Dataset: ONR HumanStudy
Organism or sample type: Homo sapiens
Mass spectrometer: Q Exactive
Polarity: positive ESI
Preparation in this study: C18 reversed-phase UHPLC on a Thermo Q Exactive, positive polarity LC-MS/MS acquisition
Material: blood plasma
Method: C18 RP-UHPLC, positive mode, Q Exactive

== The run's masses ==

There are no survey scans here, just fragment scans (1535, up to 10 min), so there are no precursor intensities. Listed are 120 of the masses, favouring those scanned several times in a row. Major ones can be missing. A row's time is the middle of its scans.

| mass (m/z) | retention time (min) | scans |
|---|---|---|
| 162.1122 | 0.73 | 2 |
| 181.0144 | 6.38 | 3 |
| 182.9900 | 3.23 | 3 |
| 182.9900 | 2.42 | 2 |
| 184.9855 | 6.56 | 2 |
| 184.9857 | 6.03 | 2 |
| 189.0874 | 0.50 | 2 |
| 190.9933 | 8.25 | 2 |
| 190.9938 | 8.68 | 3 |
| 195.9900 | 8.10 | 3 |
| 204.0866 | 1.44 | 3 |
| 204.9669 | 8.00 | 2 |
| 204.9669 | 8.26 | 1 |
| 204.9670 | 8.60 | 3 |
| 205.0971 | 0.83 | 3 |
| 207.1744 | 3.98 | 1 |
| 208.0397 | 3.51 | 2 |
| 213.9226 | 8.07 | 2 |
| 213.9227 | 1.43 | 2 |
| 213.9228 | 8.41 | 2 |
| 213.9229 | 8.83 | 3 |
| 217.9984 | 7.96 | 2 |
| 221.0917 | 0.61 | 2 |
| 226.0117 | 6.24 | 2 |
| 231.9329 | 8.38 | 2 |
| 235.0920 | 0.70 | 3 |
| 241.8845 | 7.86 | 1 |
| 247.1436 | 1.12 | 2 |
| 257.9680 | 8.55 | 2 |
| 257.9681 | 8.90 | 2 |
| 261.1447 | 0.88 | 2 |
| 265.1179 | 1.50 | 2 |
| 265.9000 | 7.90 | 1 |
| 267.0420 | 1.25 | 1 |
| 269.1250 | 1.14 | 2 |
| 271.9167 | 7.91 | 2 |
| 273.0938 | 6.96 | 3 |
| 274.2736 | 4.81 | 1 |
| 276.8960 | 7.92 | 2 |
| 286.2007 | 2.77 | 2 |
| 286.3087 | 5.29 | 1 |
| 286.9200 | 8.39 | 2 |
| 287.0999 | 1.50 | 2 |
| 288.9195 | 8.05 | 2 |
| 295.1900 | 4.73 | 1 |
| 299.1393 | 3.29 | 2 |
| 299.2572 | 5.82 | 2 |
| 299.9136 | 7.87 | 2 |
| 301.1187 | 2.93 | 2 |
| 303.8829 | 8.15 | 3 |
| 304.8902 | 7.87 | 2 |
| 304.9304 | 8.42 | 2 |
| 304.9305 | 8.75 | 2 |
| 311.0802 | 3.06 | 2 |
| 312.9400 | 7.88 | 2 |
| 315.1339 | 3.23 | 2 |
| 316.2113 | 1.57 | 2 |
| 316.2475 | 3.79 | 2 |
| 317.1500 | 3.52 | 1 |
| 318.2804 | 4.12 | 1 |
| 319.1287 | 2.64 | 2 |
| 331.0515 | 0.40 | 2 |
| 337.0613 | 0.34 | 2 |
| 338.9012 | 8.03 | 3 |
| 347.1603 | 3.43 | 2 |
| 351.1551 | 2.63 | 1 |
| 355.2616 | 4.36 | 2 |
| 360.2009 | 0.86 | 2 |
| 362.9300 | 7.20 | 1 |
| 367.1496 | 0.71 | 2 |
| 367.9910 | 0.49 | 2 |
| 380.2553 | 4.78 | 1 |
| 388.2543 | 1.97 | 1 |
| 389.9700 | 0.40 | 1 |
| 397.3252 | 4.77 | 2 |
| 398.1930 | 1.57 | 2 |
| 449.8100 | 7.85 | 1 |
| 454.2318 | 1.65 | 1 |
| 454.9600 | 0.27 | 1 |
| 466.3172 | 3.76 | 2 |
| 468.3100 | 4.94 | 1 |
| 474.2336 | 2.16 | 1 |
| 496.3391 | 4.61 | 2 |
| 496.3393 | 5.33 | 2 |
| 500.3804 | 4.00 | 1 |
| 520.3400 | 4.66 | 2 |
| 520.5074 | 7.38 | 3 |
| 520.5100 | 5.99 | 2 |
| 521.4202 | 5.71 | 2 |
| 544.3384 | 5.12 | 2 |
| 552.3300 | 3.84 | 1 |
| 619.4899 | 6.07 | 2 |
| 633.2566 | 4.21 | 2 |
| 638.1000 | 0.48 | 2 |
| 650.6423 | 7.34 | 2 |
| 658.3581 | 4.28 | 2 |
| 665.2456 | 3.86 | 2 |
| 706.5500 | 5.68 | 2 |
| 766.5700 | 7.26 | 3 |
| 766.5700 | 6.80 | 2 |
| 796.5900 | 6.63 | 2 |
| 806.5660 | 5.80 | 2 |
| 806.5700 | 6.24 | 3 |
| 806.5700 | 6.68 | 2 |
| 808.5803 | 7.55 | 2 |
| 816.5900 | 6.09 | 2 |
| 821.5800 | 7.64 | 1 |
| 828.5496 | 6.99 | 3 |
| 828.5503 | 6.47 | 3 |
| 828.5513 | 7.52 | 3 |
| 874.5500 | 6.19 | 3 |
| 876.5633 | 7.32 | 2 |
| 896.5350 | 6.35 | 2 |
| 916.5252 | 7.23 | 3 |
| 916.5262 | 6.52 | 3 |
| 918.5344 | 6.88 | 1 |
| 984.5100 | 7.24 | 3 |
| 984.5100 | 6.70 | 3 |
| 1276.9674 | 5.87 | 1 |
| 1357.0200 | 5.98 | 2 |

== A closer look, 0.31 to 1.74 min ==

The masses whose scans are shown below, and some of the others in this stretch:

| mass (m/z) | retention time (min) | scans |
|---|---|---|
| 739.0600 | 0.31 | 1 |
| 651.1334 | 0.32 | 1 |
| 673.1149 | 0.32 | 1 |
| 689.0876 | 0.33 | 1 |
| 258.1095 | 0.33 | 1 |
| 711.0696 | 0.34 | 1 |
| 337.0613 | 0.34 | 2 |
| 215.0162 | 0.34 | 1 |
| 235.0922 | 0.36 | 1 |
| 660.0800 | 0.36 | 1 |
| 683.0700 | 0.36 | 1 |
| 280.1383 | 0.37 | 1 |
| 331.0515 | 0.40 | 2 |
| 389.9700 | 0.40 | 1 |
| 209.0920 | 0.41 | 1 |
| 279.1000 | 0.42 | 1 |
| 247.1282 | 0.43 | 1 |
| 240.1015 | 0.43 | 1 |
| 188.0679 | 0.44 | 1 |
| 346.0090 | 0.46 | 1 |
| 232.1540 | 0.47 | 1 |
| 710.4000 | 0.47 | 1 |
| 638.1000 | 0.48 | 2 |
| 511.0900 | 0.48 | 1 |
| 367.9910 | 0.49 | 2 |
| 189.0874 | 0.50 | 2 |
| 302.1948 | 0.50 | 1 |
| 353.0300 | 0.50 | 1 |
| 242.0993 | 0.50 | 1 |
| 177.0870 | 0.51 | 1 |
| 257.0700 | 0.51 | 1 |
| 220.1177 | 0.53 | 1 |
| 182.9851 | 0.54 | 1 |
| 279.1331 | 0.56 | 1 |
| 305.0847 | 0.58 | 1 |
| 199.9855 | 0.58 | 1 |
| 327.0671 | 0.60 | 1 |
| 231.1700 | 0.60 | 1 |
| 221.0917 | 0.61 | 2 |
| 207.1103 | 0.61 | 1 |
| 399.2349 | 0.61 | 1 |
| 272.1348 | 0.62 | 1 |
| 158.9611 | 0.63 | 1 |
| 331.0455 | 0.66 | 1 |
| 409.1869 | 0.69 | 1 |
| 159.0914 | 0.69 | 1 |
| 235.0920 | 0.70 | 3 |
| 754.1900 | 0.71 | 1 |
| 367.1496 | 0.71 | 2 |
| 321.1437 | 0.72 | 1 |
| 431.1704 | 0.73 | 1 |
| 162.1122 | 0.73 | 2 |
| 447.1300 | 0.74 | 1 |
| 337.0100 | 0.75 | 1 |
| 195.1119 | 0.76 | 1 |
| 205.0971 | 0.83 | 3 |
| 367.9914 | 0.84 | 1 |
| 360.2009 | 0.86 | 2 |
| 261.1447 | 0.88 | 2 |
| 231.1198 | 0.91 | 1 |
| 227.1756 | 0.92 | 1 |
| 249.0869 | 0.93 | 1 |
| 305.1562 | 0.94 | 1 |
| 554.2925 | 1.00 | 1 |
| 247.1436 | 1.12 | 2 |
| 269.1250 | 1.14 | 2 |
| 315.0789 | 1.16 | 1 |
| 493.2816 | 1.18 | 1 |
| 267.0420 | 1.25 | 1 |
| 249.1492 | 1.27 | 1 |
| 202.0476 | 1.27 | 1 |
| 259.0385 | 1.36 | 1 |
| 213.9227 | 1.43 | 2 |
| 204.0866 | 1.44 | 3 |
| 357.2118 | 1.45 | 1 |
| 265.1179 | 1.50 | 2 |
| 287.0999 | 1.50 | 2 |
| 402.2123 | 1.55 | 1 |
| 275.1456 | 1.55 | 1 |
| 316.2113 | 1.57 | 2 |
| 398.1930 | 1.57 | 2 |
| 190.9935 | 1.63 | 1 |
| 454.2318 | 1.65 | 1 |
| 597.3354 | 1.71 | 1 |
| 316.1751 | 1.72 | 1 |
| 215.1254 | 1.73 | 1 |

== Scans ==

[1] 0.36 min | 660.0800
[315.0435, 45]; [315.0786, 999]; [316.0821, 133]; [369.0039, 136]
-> Ranked ion formulas (unconfirmed): C26H23NNaO18+ 0.08.

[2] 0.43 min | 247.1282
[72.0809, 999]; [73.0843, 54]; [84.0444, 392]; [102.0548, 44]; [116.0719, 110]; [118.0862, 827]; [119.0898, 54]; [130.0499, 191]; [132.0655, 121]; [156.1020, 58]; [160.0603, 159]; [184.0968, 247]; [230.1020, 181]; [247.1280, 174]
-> Losses from the precursor: NH3 to 230.1020, C5H7NO3 to 118.0862. [M+H]+ of C10H18N2O5; best candidate, uncertain: gamma-glutamylvaline, CC(C)C(NC(=O)CCC(N)C(=O)O)C(=O)O. (p = 0.69).
Candidates for C10H18N2O5 [M+H]+, with the chance of each:
  gamma-glutamylvaline, CC(C)C(NC(=O)CCC(N)C(=O)O)C(=O)O, p=69%
  2-amino-5-[[(1S)-1-carboxybutyl]amino]-5-oxopentanoic acid, CCCC(NC(=O)CCC(N)C(=O)O)C(=O)O, p=4%
  not listed, p=27%

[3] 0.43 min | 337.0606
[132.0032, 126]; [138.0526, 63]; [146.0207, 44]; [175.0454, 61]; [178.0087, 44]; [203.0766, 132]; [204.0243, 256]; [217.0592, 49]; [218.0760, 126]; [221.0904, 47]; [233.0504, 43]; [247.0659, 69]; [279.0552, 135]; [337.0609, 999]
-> Ranked ion formulas (unconfirmed): C13H13N4O5S+ 0.11.

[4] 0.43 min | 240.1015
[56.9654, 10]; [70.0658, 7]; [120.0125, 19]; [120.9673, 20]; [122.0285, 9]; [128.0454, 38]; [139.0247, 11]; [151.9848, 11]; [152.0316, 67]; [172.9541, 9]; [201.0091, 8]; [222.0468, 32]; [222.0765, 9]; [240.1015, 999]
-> Fragments with one fitting formula: 70.0658 C4H8N+.

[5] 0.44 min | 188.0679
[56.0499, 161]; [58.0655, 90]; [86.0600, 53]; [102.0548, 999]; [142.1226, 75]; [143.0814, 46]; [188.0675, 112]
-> [M+Na]+ of C9H11NO2, probably Phenylalanine, NC(Cc1ccccc1)C(=O)O. Another ion of the same compound would help confirm this. (p = 0.77)

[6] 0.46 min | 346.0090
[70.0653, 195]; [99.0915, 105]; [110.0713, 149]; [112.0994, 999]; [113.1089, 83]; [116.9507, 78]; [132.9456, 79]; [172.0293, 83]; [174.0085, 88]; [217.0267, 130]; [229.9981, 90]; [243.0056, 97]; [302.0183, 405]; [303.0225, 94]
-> Losses from the precursor: CO2 to 302.0183. Fragments with one fitting formula: 99.0915 C5H11N2+, 70.0653 C4H8N+.

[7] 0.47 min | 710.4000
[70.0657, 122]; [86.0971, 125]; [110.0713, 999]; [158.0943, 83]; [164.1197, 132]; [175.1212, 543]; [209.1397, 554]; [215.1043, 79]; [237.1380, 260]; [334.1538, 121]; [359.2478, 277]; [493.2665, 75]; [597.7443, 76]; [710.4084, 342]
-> Fragments with one fitting formula: 86.0971 C5H12N+, 70.0657 C4H8N+.

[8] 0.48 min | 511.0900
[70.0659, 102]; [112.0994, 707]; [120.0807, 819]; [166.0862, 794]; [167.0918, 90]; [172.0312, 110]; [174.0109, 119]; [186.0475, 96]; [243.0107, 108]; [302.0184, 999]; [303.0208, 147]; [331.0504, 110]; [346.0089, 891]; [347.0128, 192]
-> Fragments with one fitting formula: 120.0807 C8H10N+, 70.0659 C4H8N+.

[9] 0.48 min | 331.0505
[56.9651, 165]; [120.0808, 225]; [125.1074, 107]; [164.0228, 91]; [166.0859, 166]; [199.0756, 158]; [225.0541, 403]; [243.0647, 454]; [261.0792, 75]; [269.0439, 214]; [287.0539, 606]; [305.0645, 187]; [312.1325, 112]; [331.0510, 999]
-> Likely metal adduct ion. (p = 0.50)

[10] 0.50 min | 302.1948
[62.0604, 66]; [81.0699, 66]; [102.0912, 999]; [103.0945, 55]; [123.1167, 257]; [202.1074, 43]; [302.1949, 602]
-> [M+H]+ of C15H27NO5; best candidate, uncertain: CC1(C)CC(OC(=O)CCC(=O)O)CC(C)(C)N1CCO. (p = 0.65).
Candidates for C15H27NO5 [M+H]+, with the chance of each:
  CC1(C)CC(OC(=O)CCC(=O)O)CC(C)(C)N1CCO, p=65%
  CC1(C)CC(O)CC(C)(C)N1CCOC(=O)CCC(=O)O, p=5%
  CCON1C(C)(C)CC(OC(=O)CCC(=O)O)CC1(C)C, p=4%
  CC(O)N1C(C)(C)CC(OC(=O)CCC(=O)O)CC1(C)C, p=3%
  not listed, p=23%

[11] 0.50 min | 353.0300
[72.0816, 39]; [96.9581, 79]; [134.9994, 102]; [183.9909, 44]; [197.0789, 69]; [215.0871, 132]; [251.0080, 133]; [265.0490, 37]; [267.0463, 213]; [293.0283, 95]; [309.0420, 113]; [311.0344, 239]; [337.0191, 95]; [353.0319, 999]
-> Losses from the precursor: CO2 to 309.0420. Fragments with one fitting formula: 72.0816 C4H10N+.

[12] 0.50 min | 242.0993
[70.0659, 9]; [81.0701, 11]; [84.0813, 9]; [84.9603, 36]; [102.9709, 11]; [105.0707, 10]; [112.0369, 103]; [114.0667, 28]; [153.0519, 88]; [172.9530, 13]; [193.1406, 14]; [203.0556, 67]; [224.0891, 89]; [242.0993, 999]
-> Losses from the precursor: H2O to 224.0891. [M+Na]+ of C9H17NO5, probably pantothenic acid, CC(C)(CO)C(O)C(=O)NCCC(=O)O. (p = 0.83).
Candidates for C9H17NO5 [M+Na]+, with the chance of each:
  pantothenic acid, CC(C)(CO)C(O)C(=O)NCCC(=O)O, p=83%
  not listed, p=17%

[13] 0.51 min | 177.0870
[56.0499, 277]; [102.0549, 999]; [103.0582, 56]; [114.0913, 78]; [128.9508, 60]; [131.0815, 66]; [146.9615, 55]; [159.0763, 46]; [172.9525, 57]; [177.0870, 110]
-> Losses from the precursor: C2H5NO2 to 102.0549. [M+H]+ of C6H12N2O4, probably Ethylenediaminediacetic acid, O=C(O)CNCCNCC(=O)O. (p = 0.70).
Candidates for C6H12N2O4 [M+H]+, with the chance of each:
  Ethylenediaminediacetic acid, O=C(O)CNCCNCC(=O)O, p=70%
  2-[2-aminoethyl(carboxymethyl)amino]acetic acid, NCCN(CC(=O)O)CC(=O)O, p=11%
  not listed, p=19%

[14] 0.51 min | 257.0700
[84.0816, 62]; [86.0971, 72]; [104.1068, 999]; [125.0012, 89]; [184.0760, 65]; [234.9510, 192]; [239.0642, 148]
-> Fragments with one fitting formula: 86.0971 C5H12N+, 84.0816 C5H10N+. Ranked ion formulas (unconfirmed): C9H13N4O3S+ 0.25.

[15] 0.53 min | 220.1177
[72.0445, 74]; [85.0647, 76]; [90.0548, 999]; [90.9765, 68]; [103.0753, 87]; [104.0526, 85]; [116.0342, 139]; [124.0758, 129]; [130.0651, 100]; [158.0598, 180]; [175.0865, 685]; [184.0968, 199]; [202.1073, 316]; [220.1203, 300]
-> Appears at about the same time as scan 12, and the two masses fit one molecule, C9H17NO5, as [M+Na]+ there and [M+H]+ here. Losses from the precursor: H2O to 202.1073, 2 H2O to 184.0968. [M+H]+ of C9H17NO5, probably pantothenic acid, CC(C)(CO)C(O)C(=O)NCCC(=O)O. (p = 0.88).
Candidates for C9H17NO5 [M+H]+, with the chance of each:
  pantothenic acid, CC(C)(CO)C(O)C(=O)NCCC(=O)O, p=88%
  not listed, p=12%

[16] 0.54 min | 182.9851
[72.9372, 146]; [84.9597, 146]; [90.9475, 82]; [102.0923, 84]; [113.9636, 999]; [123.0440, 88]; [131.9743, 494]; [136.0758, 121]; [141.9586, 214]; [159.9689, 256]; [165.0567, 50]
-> Likely inorganic or metal-containing ion. (p = 0.80)

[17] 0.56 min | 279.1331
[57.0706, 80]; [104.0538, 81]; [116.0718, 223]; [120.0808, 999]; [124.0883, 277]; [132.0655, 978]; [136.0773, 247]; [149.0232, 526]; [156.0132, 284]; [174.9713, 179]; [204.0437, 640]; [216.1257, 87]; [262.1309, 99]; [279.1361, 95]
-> [M+H]+ of C14H18N2O4; probably NC(Cc1ccccc1)C(=O)N1CC(O)CC1C(=O)O or a near isomer. (p = 0.72)

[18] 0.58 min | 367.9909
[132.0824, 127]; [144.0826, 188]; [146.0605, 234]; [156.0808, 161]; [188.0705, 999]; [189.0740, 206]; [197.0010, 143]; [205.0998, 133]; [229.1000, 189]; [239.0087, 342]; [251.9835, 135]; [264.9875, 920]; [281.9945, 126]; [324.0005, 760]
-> Likely metal adduct ion. A better scan would help confirm this. (p = 0.76)

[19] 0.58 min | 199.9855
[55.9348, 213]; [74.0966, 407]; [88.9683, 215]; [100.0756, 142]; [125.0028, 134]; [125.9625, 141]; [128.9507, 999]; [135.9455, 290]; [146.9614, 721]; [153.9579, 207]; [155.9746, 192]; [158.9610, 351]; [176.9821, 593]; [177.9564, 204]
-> Likely inorganic or metal-containing ion. A better scan would help confirm this. (p = 0.76)

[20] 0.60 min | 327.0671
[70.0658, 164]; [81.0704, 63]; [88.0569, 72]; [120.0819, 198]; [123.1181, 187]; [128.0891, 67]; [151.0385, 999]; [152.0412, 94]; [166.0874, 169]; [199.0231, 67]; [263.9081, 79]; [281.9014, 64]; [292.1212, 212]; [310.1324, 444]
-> Fragments with one fitting formula: 166.0874 C9H12NO2+, 120.0819 C8H10N+, 81.0704 C6H9+, 70.0658 C4H8N+.

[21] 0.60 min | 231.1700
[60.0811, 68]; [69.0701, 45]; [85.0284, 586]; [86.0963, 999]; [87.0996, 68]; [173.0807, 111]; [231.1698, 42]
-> Ion C11H23N2O3+, likely [M+H]+ of C11H22N2O3; structure open. (p = 0.95).
Candidates for C11H22N2O3 [M+H]+, with the chance of each:
  H-Ile-Val-OH, CCC(C)C(N)C(=O)NC(C(=O)O)C(C)C, p=11%
  Leucylvaline, CC(C)CC(N)C(=O)NC(C(=O)O)C(C)C, p=5%
  not listed, p=84%

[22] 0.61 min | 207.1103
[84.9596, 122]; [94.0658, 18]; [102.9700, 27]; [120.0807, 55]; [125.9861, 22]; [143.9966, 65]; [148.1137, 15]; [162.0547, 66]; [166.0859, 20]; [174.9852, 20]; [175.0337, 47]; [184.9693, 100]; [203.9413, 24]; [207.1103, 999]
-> Tentative composition C9H16N2NaO2+. Another ion of the same compound would help confirm this.

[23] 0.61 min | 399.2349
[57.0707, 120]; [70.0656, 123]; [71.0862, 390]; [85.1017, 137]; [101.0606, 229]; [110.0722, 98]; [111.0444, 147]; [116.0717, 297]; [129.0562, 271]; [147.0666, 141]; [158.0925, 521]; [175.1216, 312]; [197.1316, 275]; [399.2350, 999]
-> [M+H]+ of C17H30N6O5; a weak lead is Pyroglutamylisoleucylarginine, CCC(C)C(NC(=O)C1CCC(=O)N1)C(=O)NC(CCCN=C(N)N)C(=O)O or something close to it. (p = 0.70).
Candidates for C17H30N6O5 [M+H]+, with the chance of each:
  Pyroglutamylisoleucylarginine, CCC(C)C(NC(=O)C1CCC(=O)N1)C(=O)NC(CCCN=C(N)N)C(=O)O, p=14%
  CC(C)CC(NC(=O)C1CCC(=O)N1)C(=O)NC(CCCN=C(N)N)C(=O)O, p=8%
  not listed, p=78%

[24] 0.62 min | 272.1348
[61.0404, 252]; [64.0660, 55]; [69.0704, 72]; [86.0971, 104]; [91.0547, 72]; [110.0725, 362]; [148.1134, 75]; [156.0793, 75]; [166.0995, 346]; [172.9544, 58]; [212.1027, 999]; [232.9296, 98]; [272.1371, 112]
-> Tentative composition C10H18N5O4+. (p = 0.71)

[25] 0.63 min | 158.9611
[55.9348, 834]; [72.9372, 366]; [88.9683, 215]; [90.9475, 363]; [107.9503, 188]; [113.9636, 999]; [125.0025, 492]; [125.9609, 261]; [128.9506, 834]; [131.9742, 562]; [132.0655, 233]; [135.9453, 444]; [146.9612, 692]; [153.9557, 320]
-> Likely inorganic or metal-containing ion. (p = 0.80)

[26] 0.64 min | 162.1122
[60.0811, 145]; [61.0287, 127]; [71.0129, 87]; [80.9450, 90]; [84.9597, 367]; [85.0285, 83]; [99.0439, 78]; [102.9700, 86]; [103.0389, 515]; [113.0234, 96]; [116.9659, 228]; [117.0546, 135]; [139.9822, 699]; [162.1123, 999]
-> Losses from the precursor: C2H7N to 117.0546, C3H9N to 103.0389. Ion formula C7H16NO3+; adduct and structure open.

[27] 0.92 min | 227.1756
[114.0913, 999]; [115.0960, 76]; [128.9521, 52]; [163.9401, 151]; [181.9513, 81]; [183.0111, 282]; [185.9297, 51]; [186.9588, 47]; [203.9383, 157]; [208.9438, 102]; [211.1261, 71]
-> Ion formula C12H23N2O2+; adduct and structure open. (p = 0.98)

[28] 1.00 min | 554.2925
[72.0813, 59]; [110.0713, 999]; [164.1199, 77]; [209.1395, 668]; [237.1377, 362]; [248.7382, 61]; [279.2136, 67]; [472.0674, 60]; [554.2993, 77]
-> Ion C24H40N7O8+, likely [M+H]+ of C24H39N7O8; structure open. (p = 0.91)

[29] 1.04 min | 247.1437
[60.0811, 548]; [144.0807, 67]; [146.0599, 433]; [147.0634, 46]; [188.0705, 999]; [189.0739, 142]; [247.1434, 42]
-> [M+H]+ of Hypaphorine (C14H18N2O2); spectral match. C[N+](C)(C)C(Cc1c[nH]c2ccccc12)C(=O)[O-]

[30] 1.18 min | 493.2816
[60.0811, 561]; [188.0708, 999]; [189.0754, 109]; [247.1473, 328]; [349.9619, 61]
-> Appears at about the same time as scan 29, and together they fit one molecule, C14H18N2O2, as [M+H]+ there and [2M+H]+ here. So this ion is probably C28H37N4O4+.

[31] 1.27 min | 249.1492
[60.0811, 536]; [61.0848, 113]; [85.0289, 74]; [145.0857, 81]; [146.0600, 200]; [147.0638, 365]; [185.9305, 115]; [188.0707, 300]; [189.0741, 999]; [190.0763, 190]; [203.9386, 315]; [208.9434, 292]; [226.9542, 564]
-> Fragments with one fitting formula: 85.0289 C4H5O2+, 60.0811 C3H10N+.

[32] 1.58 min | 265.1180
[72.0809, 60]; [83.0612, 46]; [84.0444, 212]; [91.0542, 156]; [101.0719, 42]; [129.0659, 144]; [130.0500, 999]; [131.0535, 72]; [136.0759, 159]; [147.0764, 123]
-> Putatively Phenylacetylglutamine (C13H16N2O4, [M+H]+): O=C(O)C(CCC(N)=O)NC(=O)Cc1ccccc1

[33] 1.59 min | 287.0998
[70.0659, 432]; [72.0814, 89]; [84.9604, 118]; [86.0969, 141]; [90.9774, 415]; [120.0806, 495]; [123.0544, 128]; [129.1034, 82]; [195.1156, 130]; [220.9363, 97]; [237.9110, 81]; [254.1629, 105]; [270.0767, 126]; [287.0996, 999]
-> Comes out with scan 32, and together they fit one molecule, C13H16N2O4, as [M+H]+ there and [M+Na]+ here. So this ion is probably C13H16N2NaO4+.

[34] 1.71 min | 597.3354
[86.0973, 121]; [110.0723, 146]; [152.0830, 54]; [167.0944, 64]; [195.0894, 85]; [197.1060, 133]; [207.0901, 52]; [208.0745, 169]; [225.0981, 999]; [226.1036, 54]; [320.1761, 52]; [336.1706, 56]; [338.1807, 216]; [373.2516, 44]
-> Ion C26H45N8O8+, likely [M+H]+ of C26H44N8O8; structure open. (p = 0.92) Likely class: Polypeptides.

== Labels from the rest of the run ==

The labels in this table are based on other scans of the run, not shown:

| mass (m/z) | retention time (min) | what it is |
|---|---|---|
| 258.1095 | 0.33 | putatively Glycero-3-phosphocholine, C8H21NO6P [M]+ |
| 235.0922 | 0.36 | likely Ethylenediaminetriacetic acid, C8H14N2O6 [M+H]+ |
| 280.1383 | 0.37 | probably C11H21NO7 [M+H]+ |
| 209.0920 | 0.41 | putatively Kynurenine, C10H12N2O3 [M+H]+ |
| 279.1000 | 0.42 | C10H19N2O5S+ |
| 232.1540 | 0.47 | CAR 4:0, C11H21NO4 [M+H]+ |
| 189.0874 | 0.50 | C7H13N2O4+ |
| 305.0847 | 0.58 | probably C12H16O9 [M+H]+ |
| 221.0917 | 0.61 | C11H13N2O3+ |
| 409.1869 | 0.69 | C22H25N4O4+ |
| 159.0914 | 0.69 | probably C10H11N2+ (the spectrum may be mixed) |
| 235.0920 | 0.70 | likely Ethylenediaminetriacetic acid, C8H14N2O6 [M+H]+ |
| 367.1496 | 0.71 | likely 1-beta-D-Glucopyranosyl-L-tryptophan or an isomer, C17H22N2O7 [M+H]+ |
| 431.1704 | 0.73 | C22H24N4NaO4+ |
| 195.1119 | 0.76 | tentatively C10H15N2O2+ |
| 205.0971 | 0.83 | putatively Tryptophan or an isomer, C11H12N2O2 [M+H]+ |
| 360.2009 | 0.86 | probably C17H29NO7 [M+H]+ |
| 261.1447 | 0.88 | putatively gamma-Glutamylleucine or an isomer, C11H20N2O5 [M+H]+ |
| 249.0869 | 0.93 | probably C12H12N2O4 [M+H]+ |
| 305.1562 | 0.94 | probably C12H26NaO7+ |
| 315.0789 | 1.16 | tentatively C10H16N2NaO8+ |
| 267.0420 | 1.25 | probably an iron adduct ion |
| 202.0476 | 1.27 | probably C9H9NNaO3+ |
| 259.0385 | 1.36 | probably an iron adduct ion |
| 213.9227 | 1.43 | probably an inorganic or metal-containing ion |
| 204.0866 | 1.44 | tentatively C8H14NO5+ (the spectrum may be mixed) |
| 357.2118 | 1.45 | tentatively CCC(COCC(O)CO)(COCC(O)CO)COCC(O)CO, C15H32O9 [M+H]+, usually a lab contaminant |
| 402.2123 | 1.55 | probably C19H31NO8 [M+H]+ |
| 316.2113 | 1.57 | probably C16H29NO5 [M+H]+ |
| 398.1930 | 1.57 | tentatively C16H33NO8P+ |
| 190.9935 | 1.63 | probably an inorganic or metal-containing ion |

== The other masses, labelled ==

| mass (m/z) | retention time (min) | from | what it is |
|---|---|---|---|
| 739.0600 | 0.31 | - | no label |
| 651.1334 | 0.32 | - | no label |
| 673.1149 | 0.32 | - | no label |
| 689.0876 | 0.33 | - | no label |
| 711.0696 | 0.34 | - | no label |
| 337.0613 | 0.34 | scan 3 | no label |
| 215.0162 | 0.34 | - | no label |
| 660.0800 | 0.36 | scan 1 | no label |
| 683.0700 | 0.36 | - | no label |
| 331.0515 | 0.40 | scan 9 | probably a metal adduct ion |
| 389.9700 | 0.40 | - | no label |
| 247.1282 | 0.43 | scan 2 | tentatively gamma-glutamylvaline, C10H18N2O5 [M+H]+ |
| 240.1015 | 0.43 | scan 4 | no label |
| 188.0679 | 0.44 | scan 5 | likely Phenylalanine, C9H11NO2 [M+Na]+ |
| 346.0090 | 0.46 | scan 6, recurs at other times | no label (perhaps background, or a peak's tail) |
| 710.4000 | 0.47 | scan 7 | no label |
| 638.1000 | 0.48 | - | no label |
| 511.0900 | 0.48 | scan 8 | no label |
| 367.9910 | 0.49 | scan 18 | probably a metal adduct ion |
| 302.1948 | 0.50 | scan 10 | tentatively CC1(C)CC(OC(=O)CCC(=O)O)CC(C)(C)N1CCO, C15H27NO5 [M+H]+, usually a lab contaminant |
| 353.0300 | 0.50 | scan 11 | no label |
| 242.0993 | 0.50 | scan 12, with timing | probably [M+Na]+ of the molecule that gives 220.1177 (likely pantothenic acid) |
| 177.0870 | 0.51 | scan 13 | likely Ethylenediaminediacetic acid, C6H12N2O4 [M+H]+ |
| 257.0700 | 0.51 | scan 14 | no label |
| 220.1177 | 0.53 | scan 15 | likely pantothenic acid, C9H17NO5 [M+H]+ |
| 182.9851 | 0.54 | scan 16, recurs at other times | probably an inorganic or metal-containing ion (perhaps background, or a peak's tail) |
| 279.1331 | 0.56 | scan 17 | likely NC(Cc1ccccc1)C(=O)N1CC(O)CC1C(=O)O or an isomer, C14H18N2O4 [M+H]+ |
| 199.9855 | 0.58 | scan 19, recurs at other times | probably an inorganic or metal-containing ion (perhaps background, or a peak's tail) |
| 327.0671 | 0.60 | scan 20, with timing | probably [M+Na]+ of the molecule that gives 305.0847 (C12H16O9) |
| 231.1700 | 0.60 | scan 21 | probably C11H22N2O3 [M+H]+ |
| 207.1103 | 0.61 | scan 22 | tentatively C9H16N2NaO2+ |
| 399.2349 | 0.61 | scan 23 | tentatively Pyroglutamylisoleucylarginine or an isomer, C17H30N6O5 [M+H]+ |
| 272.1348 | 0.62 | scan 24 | tentatively C10H18N5O4+ |
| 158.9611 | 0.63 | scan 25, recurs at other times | probably an inorganic or metal-containing ion (perhaps background, or a peak's tail) |
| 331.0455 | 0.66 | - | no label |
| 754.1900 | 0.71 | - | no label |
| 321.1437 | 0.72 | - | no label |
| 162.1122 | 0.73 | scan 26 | probably C7H16NO3+ |
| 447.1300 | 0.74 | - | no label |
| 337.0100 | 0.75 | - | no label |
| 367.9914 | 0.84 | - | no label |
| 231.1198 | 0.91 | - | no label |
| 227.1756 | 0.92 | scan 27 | C12H23N2O2+ |
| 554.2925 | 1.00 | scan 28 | probably C24H39N7O8 [M+H]+ |
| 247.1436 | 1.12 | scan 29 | putatively Hypaphorine, C14H18N2O2 [M+H]+ |
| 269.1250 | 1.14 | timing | probably [M+Na]+ of the molecule that gives 247.1436 (putatively Hypaphorine) |
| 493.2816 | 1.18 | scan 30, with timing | probably [2M+H]+ of the molecule that gives 247.1436 (putatively Hypaphorine) |
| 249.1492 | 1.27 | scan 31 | no label |
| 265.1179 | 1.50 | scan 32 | putatively Phenylacetylglutamine, C13H16N2O4 [M+H]+ |
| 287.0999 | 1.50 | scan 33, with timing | probably [M+Na]+ of the molecule that gives 265.1179 (putatively Phenylacetylglutamine) |
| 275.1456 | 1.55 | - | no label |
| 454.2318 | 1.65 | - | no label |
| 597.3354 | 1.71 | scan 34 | probably C26H44N8O8 [M+H]+ |
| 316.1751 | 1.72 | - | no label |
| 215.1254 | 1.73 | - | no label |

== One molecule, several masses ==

- At 0.53 min, 2 masses probably come from one molecule, likely pantothenic acid (C9H17NO5): 220.1177 [M+H]+ and 242.0993 [M+Na]+.
- At 0.58 min, 2 masses probably come from one molecule, C12H16O9: 305.0847 [M+H]+ and 327.0671 [M+Na]+.
- At 1.12 min, 3 masses probably come from one molecule, putatively Hypaphorine (C14H18N2O2): 247.1436 [M+H]+, 269.1250 [M+Na]+ and 493.2816 [2M+H]+.
- At 1.50 min, 2 masses probably come from one molecule, putatively Phenylacetylglutamine (C13H16N2O4): 265.1179 [M+H]+ and 287.0999 [M+Na]+.